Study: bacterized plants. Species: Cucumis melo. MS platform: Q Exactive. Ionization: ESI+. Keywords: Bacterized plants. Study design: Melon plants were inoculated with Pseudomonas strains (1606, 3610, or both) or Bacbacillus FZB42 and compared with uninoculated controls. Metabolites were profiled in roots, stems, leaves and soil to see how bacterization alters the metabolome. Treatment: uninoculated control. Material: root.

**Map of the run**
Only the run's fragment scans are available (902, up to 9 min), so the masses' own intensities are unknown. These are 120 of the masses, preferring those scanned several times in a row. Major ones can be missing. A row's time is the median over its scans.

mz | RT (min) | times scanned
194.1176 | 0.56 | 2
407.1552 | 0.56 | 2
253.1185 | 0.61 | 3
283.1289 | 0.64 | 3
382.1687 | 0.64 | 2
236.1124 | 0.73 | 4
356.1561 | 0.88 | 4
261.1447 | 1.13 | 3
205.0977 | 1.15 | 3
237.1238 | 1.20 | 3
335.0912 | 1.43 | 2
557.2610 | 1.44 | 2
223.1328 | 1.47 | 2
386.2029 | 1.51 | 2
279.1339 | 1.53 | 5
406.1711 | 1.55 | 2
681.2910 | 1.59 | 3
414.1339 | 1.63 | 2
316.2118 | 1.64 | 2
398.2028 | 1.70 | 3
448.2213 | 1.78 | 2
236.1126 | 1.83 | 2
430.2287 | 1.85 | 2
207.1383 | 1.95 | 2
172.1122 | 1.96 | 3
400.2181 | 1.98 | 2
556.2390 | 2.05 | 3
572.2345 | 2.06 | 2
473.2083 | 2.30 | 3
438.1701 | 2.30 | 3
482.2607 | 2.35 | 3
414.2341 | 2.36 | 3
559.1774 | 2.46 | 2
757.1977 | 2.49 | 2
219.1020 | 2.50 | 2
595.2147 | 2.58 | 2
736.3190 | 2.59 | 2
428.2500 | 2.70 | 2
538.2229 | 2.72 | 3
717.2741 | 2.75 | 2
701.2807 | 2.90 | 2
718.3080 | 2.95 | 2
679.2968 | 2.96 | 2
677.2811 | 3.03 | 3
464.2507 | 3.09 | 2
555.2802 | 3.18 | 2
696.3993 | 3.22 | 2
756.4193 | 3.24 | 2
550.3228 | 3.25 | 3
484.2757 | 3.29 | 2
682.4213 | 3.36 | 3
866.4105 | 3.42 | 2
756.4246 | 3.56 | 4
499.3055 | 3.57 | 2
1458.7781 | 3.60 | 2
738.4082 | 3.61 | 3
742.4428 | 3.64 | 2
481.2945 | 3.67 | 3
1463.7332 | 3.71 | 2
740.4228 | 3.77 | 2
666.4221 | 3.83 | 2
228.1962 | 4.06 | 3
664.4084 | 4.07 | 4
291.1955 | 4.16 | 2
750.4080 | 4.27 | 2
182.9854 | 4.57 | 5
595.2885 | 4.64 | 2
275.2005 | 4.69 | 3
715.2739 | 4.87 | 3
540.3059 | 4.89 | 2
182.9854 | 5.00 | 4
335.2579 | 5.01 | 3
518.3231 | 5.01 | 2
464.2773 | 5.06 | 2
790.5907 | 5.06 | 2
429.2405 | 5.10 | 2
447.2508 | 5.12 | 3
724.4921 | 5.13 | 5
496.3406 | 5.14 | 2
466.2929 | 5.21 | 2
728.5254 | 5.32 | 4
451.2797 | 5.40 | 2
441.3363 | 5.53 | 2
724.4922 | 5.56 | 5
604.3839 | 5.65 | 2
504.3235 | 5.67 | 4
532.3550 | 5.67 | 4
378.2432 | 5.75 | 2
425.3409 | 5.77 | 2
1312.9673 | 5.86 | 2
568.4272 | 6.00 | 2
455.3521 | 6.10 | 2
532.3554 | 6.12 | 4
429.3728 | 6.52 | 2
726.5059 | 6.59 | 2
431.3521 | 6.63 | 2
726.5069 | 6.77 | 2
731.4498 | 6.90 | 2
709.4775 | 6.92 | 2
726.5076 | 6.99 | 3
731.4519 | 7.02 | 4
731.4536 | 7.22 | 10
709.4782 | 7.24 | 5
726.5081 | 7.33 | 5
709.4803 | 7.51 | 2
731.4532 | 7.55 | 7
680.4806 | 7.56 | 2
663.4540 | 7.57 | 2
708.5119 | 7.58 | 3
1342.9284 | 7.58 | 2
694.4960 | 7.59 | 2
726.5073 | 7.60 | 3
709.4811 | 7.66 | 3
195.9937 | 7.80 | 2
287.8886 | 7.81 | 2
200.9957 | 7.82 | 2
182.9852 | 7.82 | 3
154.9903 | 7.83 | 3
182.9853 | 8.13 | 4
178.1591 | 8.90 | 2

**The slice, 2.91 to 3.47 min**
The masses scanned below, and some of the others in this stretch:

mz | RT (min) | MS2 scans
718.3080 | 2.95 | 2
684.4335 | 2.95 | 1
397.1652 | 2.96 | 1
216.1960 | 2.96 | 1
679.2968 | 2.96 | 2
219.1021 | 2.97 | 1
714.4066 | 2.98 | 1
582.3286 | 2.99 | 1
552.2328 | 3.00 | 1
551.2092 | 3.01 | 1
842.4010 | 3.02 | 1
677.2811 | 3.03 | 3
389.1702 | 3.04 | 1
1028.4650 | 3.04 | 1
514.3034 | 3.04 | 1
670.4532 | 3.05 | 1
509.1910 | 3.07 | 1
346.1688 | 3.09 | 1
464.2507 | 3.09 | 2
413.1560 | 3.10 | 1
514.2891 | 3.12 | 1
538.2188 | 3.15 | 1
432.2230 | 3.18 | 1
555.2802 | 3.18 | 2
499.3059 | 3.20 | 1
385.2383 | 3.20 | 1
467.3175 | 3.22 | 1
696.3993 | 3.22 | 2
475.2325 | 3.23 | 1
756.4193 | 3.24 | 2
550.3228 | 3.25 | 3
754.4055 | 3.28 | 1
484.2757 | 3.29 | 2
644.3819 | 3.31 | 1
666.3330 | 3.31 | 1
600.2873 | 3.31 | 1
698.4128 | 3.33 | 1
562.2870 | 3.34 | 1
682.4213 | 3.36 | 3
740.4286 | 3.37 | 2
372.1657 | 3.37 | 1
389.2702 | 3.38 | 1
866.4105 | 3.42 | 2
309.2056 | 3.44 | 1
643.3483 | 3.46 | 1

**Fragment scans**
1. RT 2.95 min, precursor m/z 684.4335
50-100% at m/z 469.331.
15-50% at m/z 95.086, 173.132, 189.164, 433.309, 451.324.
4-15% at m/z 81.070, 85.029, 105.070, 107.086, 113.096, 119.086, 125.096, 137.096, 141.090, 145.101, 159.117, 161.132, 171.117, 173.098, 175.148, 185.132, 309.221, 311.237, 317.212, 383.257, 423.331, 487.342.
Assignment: Likely formula C36H58O11 ([M+NH4]+, ion C36H62NO11+). Some main peaks are unassigned, so the spectrum may be mixed.

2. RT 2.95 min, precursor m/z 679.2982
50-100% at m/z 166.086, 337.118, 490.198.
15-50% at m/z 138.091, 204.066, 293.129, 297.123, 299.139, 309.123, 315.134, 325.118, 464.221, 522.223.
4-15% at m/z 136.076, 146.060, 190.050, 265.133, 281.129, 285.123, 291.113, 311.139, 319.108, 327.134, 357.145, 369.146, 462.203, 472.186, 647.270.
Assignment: [M+H]+ of C35H42N4O10; best candidate, uncertain: Hv-NCC-1, COC(=O)C1C(=O)c2c([nH]c(Cc3[nH]c(C=O)c(C)c3CCO)c2C)C1c1[nH]c(CC2NC(=O)C(C(O)CO)=C2C)c(C)c1CCC(=O)O. Class: Tetrapyrroles and derivatives.
Peaks:
  136.076: C8H10NO+
  138.091: C8H12NO+
  146.060: C9H8NO+
  166.086: C9H12NO2+
  190.050: C10H8NO3+
  204.066: C11H10NO3+
  265.133: C17H17N2O+
  281.129: C17H17N2O2+
  285.123: C16H17N2O3+
  291.113: C18H15N2O2+
  293.129: C18H17N2O2+
  297.123: C17H17N2O3+
  299.139: C17H19N2O3+
  309.123: C18H17N2O3+
  311.139: C18H19N2O3+
  315.134: C17H19N2O4+
  319.108: C19H15N2O3+
  325.118: C18H17N2O4+
  327.134: C18H19N2O4+
  337.118: C19H17N2O4+
  357.145: C19H21N2O5+
  369.146: C20H21N2O5+
  462.203: C26H28N3O5+
  472.186: C27H26N3O5+
  490.198: C27H28N3O6+
  522.223: C28H32N3O7+
  647.270: C34H39N4O9+ (CH4O lost)
Possible structures for C35H42N4O10 [M+H]+ (probability):
  Hv-NCC-1, COC(=O)C1C(=O)c2c([nH]c(Cc3[nH]c(C=O)c(C)c3CCO)c2C)C1c1[nH]c(CC2NC(=O)C(C(O)CO)=C2C)c(C)c1CCC(=O)O: 55%
  something else: 45%

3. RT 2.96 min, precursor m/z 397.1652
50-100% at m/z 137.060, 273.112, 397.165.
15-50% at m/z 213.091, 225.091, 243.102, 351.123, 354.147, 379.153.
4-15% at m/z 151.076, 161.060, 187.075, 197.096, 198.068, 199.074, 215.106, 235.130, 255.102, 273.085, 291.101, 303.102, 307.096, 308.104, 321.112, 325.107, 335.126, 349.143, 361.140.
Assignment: The ion is C23H25O6+.
Peaks:
  137.060: C8H9O2+
  151.076: C9H11O2+
  161.060: C10H9O2+
  187.075: C12H11O2+
  197.096: C14H13O+
  213.091: C14H13O2+
  215.106: C14H15O2+
  225.091: C15H13O2+
  243.102: C15H15O3+
  255.102: C16H15O3+
  273.112: C16H17O4+
  291.101: C19H15O3+
  303.102: C20H15O3+
  307.096: C19H15O4+ (C4H10O2 lost)
  321.112: C20H17O4+ (C3H8O2 lost)
  325.107: C19H17O5+ (C4H8O lost)
  335.126: C21H19O4+ (C2H6O2 lost)
  349.143: C22H21O4+ (CH4O2 lost)
  351.123: C21H19O5+ (C2H6O lost)
  354.147: C21H22O5+•
  379.153: C23H23O5+ (H2O lost)
  397.165: C23H25O6+ precursor

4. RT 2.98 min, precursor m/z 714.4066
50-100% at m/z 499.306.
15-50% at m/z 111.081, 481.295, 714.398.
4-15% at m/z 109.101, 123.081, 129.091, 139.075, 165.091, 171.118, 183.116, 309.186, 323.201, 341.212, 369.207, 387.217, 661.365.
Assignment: Likely formula C36H56O13 ([M+NH4]+, ion C36H60NO13+). Some main peaks are unassigned, so the spectrum may be mixed.

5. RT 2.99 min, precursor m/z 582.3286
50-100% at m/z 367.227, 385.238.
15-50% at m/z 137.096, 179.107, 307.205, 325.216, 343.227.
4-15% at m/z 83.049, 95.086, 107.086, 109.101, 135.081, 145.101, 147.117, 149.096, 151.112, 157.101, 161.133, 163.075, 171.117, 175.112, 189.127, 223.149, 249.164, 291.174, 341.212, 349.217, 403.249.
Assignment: [M+NH4]+ of C30H44O10; a weak lead is CC(=O)C1C(O)CC2(C)C3CC=C4C(CC(OC5OC(CO)C(O)C(O)C5O)C(=O)C4(C)C)C3(C)C(=O)CC12C or something close to it. Class: Steroids and steroid derivatives.
Peaks:
  83.049: C5H7O+
  95.086: C7H11+
  107.086: C8H11+
  109.101: C8H13+
  135.081: C9H11O+
  137.096: C9H13O+
  145.101: C11H13+
  147.117: C11H15+
  149.096: C10H13O+
  151.112: C10H15O+
  157.101: C12H13+
  161.133: C12H17+
  163.075: C10H11O2+
  171.117: C13H15+
  175.112: C12H15O+
  179.107: C11H15O2+
  189.127: C13H17O+
  223.149: C17H19+
  249.164: C19H21+
  291.174: C21H23O+
  307.205: C22H27O+
  325.216: C22H29O2+
  341.212: C22H29O3+
  343.227: C22H31O3+
  385.238: C24H33O4+
  403.249: C24H35O5+
Possible structures for C30H44O10 [M+NH4]+ (probability):
  CC(=O)C1C(O)CC2(C)C3CC=C4C(CC(OC5OC(CO)C(O)C(O)C5O)C(=O)C4(C)C)C3(C)C(=O)CC12C: 39%
  something else: 61%

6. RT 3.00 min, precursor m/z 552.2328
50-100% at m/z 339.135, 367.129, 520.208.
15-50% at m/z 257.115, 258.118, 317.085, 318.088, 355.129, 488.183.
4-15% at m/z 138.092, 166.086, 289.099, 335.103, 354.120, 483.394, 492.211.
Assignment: Likely formula C29H33N3O8 ([M+H]+, ion C29H34N3O8+). A better scan would help confirm this.
Peaks:
  138.092: C8H12NO+
  166.086: C9H12NO2+
  257.115: C14H15N3O2+•
  258.118: C8H20NO8+
  289.099: C18H13N2O2+
  317.085: C11H15N3O8+•
  318.088: C18H12N3O3+
  335.103: C19H15N2O4+
  339.135: C19H19N2O4+
  354.120: C16H20NO8+
  355.129: C19H19N2O5+
  367.129: C20H19N2O5+
  488.183: C27H26N3O6+
  492.211: C27H30N3O6+ (C2H4O2 lost)
  520.208: C28H30N3O7+ (CH4O lost)

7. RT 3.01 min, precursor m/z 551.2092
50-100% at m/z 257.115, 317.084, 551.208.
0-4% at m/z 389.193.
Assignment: The ion is C25H36NaO12+.
Peaks:
  257.115: C14H18NaO3+
  317.084: C11H18NaO9+
  389.193: C20H30NaO6+
  551.208: C25H36NaO12+ precursor

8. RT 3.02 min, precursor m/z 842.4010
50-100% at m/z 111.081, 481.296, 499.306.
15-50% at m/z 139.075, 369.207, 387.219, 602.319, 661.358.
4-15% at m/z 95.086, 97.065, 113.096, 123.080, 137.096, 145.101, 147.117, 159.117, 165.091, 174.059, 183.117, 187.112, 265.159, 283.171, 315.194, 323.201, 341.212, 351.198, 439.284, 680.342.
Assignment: Tentative composition C41H64NO15S+.
Peaks:
  95.086: C7H11+
  97.065: C6H9O+
  111.081: C7H11O+
  113.096: C7H13O+
  123.080: C8H11O+
  137.096: C9H13O+
  139.075: C8H11O2+
  145.101: C11H13+
  147.117: C11H15+
  159.117: C12H15+
  165.091: C10H13O2+
  174.059: C7H12NO2S+
  183.117: C14H15+
  187.112: C13H15O+
  265.159: C19H21O+
  283.171: C19H23O2+
  315.194: C20H27O3+
  323.201: C22H27O2+
  341.212: C22H29O3+
  369.207: C23H29O4+
  439.284: C28H39O4+
  499.306: C30H43O6+
  680.342: C38H50NO10+

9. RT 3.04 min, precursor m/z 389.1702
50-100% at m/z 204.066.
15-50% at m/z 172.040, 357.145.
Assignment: Likely formula C20H24N2O6 ([M+H]+, ion C20H25N2O6+).
Peaks:
  172.040: C10H6NO2+
  204.066: C11H10NO3+
  357.145: C19H21N2O5+ (CH4O lost)

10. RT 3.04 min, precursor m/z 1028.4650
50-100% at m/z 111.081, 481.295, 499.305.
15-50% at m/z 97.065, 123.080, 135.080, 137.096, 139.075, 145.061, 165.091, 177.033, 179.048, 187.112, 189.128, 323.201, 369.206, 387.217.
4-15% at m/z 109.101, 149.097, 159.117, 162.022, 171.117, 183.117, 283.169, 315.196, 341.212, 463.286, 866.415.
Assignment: Likely formula C48H73N3O19S ([M+H]+, ion C48H74N3O19S+).
Peaks:
  97.065: C6H9O+
  109.101: C8H13+
  111.081: C7H11O+
  123.080: C8H11O+
  135.080: C9H11O+
  137.096: C9H13O+
  139.075: C8H11O2+
  145.061: C5H9N2O3+
  149.097: C10H13O+
  159.117: C12H15+
  162.022: C5H8NO3S+
  165.091: C10H13O2+
  171.117: C13H15+
  183.117: C14H15+
  187.112: C13H15O+
  189.128: C13H17O+
  315.196: C20H27O3+

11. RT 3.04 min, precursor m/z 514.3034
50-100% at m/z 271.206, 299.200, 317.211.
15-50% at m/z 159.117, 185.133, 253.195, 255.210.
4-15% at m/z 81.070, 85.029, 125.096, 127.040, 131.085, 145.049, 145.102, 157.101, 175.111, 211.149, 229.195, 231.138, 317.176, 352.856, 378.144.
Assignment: Formula only (level 4): ion C26H44NO9+; adduct uncertain.
Peaks:
  81.070: C6H9+
  85.029: C4H5O2+
  125.096: C8H13O+
  127.040: C6H7O3+
  131.085: C10H11+
  145.049: C6H9O4+
  145.102: C11H13+
  157.101: C12H13+
  159.117: C12H15+
  175.111: C12H15O+
  185.133: C14H17+
  211.149: C16H19+
  229.195: C17H25+
  231.138: C15H19O2+
  253.195: C19H25+
  255.210: C19H27+
  271.206: C19H27O+
  317.211: C20H29O3+

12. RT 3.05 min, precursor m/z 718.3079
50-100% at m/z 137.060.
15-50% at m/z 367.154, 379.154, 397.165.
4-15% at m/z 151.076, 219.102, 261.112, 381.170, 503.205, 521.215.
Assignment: Likely formula C36H44O14 ([M+NH4]+, ion C36H48NO14+).
Peaks:
  137.060: C8H9O2+
  151.076: C9H11O2+
  219.102: C13H15O3+
  261.112: C15H17O4+
  367.154: C22H23O5+
  379.154: C23H23O5+
  381.170: C23H25O5+
  397.165: C23H25O6+
  521.215: C30H33O8+

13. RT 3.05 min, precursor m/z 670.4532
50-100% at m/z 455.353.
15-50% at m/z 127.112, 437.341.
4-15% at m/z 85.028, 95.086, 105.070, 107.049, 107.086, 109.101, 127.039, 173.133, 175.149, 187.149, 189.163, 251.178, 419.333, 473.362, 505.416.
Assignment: Likely formula C36H60O10 ([M+NH4]+, ion C36H64NO10+). Some main peaks are unassigned, so the spectrum may be mixed.

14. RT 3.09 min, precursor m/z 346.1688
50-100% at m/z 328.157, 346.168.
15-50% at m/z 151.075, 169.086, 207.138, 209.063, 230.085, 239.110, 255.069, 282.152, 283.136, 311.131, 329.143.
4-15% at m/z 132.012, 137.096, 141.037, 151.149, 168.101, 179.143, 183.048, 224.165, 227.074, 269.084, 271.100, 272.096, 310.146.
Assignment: The ion is C16H28NO5S+.
Peaks:
  132.012: C4H6NO2S+
  137.096: C9H13O+
  141.037: C7H9OS+
  151.075: C9H11O2+
  151.149: C11H19+
  169.086: C9H13O3+
  179.143: C12H19O+
  183.048: C9H11O2S+
  207.138: C13H19O2+
  224.165: C13H22NO2+
  227.074: C11H15O3S+
  230.085: C10H16NO3S+
  239.110: C13H19O2S+
  269.084: C13H17O4S+
  271.100: C13H19O4S+ (C3H9NO lost)
  272.096: C12H18NO4S+ (C4H10O lost)
  282.152: C15H24NO2S+ (CH2O2 + H2O lost)
  283.136: C15H23O3S+ (CH5NO2 lost)
  310.146: C16H24NO3S+ (2 H2O lost)
  311.131: C16H23O4S+ (H2O + NH3 lost)
  328.157: C16H26NO4S+ (H2O lost)
  329.143: C16H25O5S+ (NH3 lost)
  346.168: C16H28NO5S+ precursor

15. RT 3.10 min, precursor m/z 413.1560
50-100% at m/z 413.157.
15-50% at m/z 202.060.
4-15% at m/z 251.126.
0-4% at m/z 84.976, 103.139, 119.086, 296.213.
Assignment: Tentative composition C21H26NaO7+.
Peaks:
  119.086: C9H11+
  202.060: C10H11NaO3+•
  251.126: C12H20NaO4+
  413.157: C21H26NaO7+ precursor
Possible structures for C21H26O7 [M+Na]+ (probability):
  CC=Cc1cc(O)c(OC(C)C(O)c2cc(OC)c(O)c(OC)c2)c(OC)c1: 16%
  something else: 84%

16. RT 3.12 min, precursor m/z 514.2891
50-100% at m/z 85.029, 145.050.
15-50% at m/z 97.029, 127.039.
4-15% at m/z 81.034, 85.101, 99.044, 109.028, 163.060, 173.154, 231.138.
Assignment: Fragments with one fitting formula: 173.154 C10H21O2+, 99.044 C5H7O2+, 85.101 C6H13+, 85.029 C4H5O2+.

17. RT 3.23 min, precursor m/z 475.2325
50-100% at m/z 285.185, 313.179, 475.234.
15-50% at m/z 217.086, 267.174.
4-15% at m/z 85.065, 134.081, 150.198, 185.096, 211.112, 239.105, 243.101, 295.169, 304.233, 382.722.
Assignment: The ion is C26H35O8+.
Peaks:
  85.065: C5H9O+
  185.096: C13H13O+
  211.112: C15H15O+
  217.086: C13H13O3+
  243.101: C15H15O3+
  267.174: C19H23O+
  285.185: C19H25O2+
  295.169: C20H23O2+
  313.179: C20H25O3+
  475.234: C26H35O8+ precursor

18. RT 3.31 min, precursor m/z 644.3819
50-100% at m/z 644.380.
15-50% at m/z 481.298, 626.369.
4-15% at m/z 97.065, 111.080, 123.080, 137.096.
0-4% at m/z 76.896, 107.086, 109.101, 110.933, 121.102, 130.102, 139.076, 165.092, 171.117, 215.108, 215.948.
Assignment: Fragments with one fitting formula: 171.117 C13H15+, 121.102 C9H13+, 109.101 C8H13+, 107.086 C8H11+, 97.065 C6H9O+.

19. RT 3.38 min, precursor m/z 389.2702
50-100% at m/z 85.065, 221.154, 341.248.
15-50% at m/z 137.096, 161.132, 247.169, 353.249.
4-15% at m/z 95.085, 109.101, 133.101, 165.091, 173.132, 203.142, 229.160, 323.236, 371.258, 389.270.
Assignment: The ion is C24H37O4+.
Peaks:
  85.065: C5H9O+
  95.085: C7H11+
  109.101: C8H13+
  133.101: C10H13+
  137.096: C9H13O+
  161.132: C12H17+
  165.091: C10H13O2+
  173.132: C13H17+
  203.142: C14H19O+
  221.154: C14H21O2+
  229.160: C16H21O+
  247.169: C16H23O2+
  323.236: C23H31O+
  341.248: C23H33O2+ (CH4O2 lost)
  353.249: C24H33O2+ (2 H2O lost)
  371.258: C24H35O3+ (H2O lost)
  389.270: C24H37O4+ precursor

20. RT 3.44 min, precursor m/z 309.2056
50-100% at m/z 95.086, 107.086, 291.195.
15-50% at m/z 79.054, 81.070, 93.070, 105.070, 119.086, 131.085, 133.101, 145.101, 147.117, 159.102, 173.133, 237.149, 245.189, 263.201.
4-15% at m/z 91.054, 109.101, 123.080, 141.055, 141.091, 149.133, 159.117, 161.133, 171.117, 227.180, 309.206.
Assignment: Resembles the [M+H-2H2O]+ spectrum of FA 18:2;O3 (m/z 293.2111); the precursor differs by +O. Ion formula C18H29O4+. The link is tentative.
Peaks:
  79.054: C6H7+
  81.070: C6H9+
  91.054: C7H7+
  93.070: C7H9+
  95.086: C7H11+
  105.070: C8H9+
  107.086: C8H11+
  109.101: C8H13+
  119.086: C9H11+
  123.080: C8H11O+
  131.085: C10H11+
  133.101: C10H13+
  141.091: C8H13O2+
  145.101: C11H13+
  147.117: C11H15+
  149.133: C11H17+
  159.117: C12H15+
  161.133: C12H17+
  173.133: C13H17+
  245.189: C17H25O+ (CH2O2 + H2O lost)
  263.201: C17H27O2+ (CH2O2 lost)
  291.195: C18H27O3+ (H2O lost)
  309.206: C18H29O4+ precursor

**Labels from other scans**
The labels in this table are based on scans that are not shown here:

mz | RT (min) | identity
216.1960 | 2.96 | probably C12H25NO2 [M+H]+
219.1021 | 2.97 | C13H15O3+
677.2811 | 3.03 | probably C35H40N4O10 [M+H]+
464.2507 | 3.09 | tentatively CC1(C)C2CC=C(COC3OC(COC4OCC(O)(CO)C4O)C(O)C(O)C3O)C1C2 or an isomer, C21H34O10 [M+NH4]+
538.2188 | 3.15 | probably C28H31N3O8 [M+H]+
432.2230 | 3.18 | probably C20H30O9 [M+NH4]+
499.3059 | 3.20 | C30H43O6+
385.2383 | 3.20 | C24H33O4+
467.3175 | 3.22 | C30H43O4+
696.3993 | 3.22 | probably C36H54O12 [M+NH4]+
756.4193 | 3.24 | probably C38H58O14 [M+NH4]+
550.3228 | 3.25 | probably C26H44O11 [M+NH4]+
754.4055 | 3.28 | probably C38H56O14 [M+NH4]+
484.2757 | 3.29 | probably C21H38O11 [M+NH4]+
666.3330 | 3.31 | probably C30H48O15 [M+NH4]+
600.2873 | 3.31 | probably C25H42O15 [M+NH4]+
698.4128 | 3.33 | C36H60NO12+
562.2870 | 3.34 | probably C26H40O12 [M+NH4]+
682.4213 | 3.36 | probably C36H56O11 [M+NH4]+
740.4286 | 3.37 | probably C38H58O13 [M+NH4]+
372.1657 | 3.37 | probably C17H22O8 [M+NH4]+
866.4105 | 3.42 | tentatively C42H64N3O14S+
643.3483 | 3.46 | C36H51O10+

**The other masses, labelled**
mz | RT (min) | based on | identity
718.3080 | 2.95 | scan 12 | probably C36H44O14 [M+NH4]+
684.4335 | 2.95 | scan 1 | probably C36H58O11 [M+NH4]+ (the spectrum may be mixed)
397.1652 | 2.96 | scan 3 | C23H25O6+
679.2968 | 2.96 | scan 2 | tentatively Hv-NCC-1, C35H42N4O10 [M+H]+
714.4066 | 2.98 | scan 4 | probably C36H56O13 [M+NH4]+ (the spectrum may be mixed)
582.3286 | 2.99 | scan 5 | tentatively CC(=O)C1C(O)CC2(C)C3CC=C4C(CC(OC5OC(CO)C(O)C(O)C5O)C(=O)C4(C)C)C3(C)C(=O)CC12C or an isomer, C30H44O10 [M+NH4]+
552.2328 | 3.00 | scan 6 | probably C29H33N3O8 [M+H]+
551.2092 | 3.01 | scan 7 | C25H36NaO12+
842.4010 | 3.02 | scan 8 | tentatively C41H64NO15S+
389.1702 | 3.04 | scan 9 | probably C20H24N2O6 [M+H]+
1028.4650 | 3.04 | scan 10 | probably C48H73N3O19S [M+H]+
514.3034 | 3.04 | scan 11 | C26H44NO9+
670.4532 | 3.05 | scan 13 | probably C36H60O10 [M+NH4]+ (the spectrum may be mixed)
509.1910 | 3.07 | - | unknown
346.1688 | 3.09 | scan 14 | C16H28NO5S+
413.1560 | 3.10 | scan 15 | tentatively C21H26NaO7+
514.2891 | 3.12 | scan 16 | unknown
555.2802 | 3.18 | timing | probably [M+Na]+ of the molecule that gives 550.3228 (C26H44O11)
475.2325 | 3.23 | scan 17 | C26H35O8+
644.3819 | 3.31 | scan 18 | unknown
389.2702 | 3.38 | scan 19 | C24H37O4+
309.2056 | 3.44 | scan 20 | C18H29O4+

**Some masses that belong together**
- At 3.25 min, 2 masses probably come from one molecule, C26H44O11: 550.3228 [M+NH4]+ and 555.2802 [M+Na]+.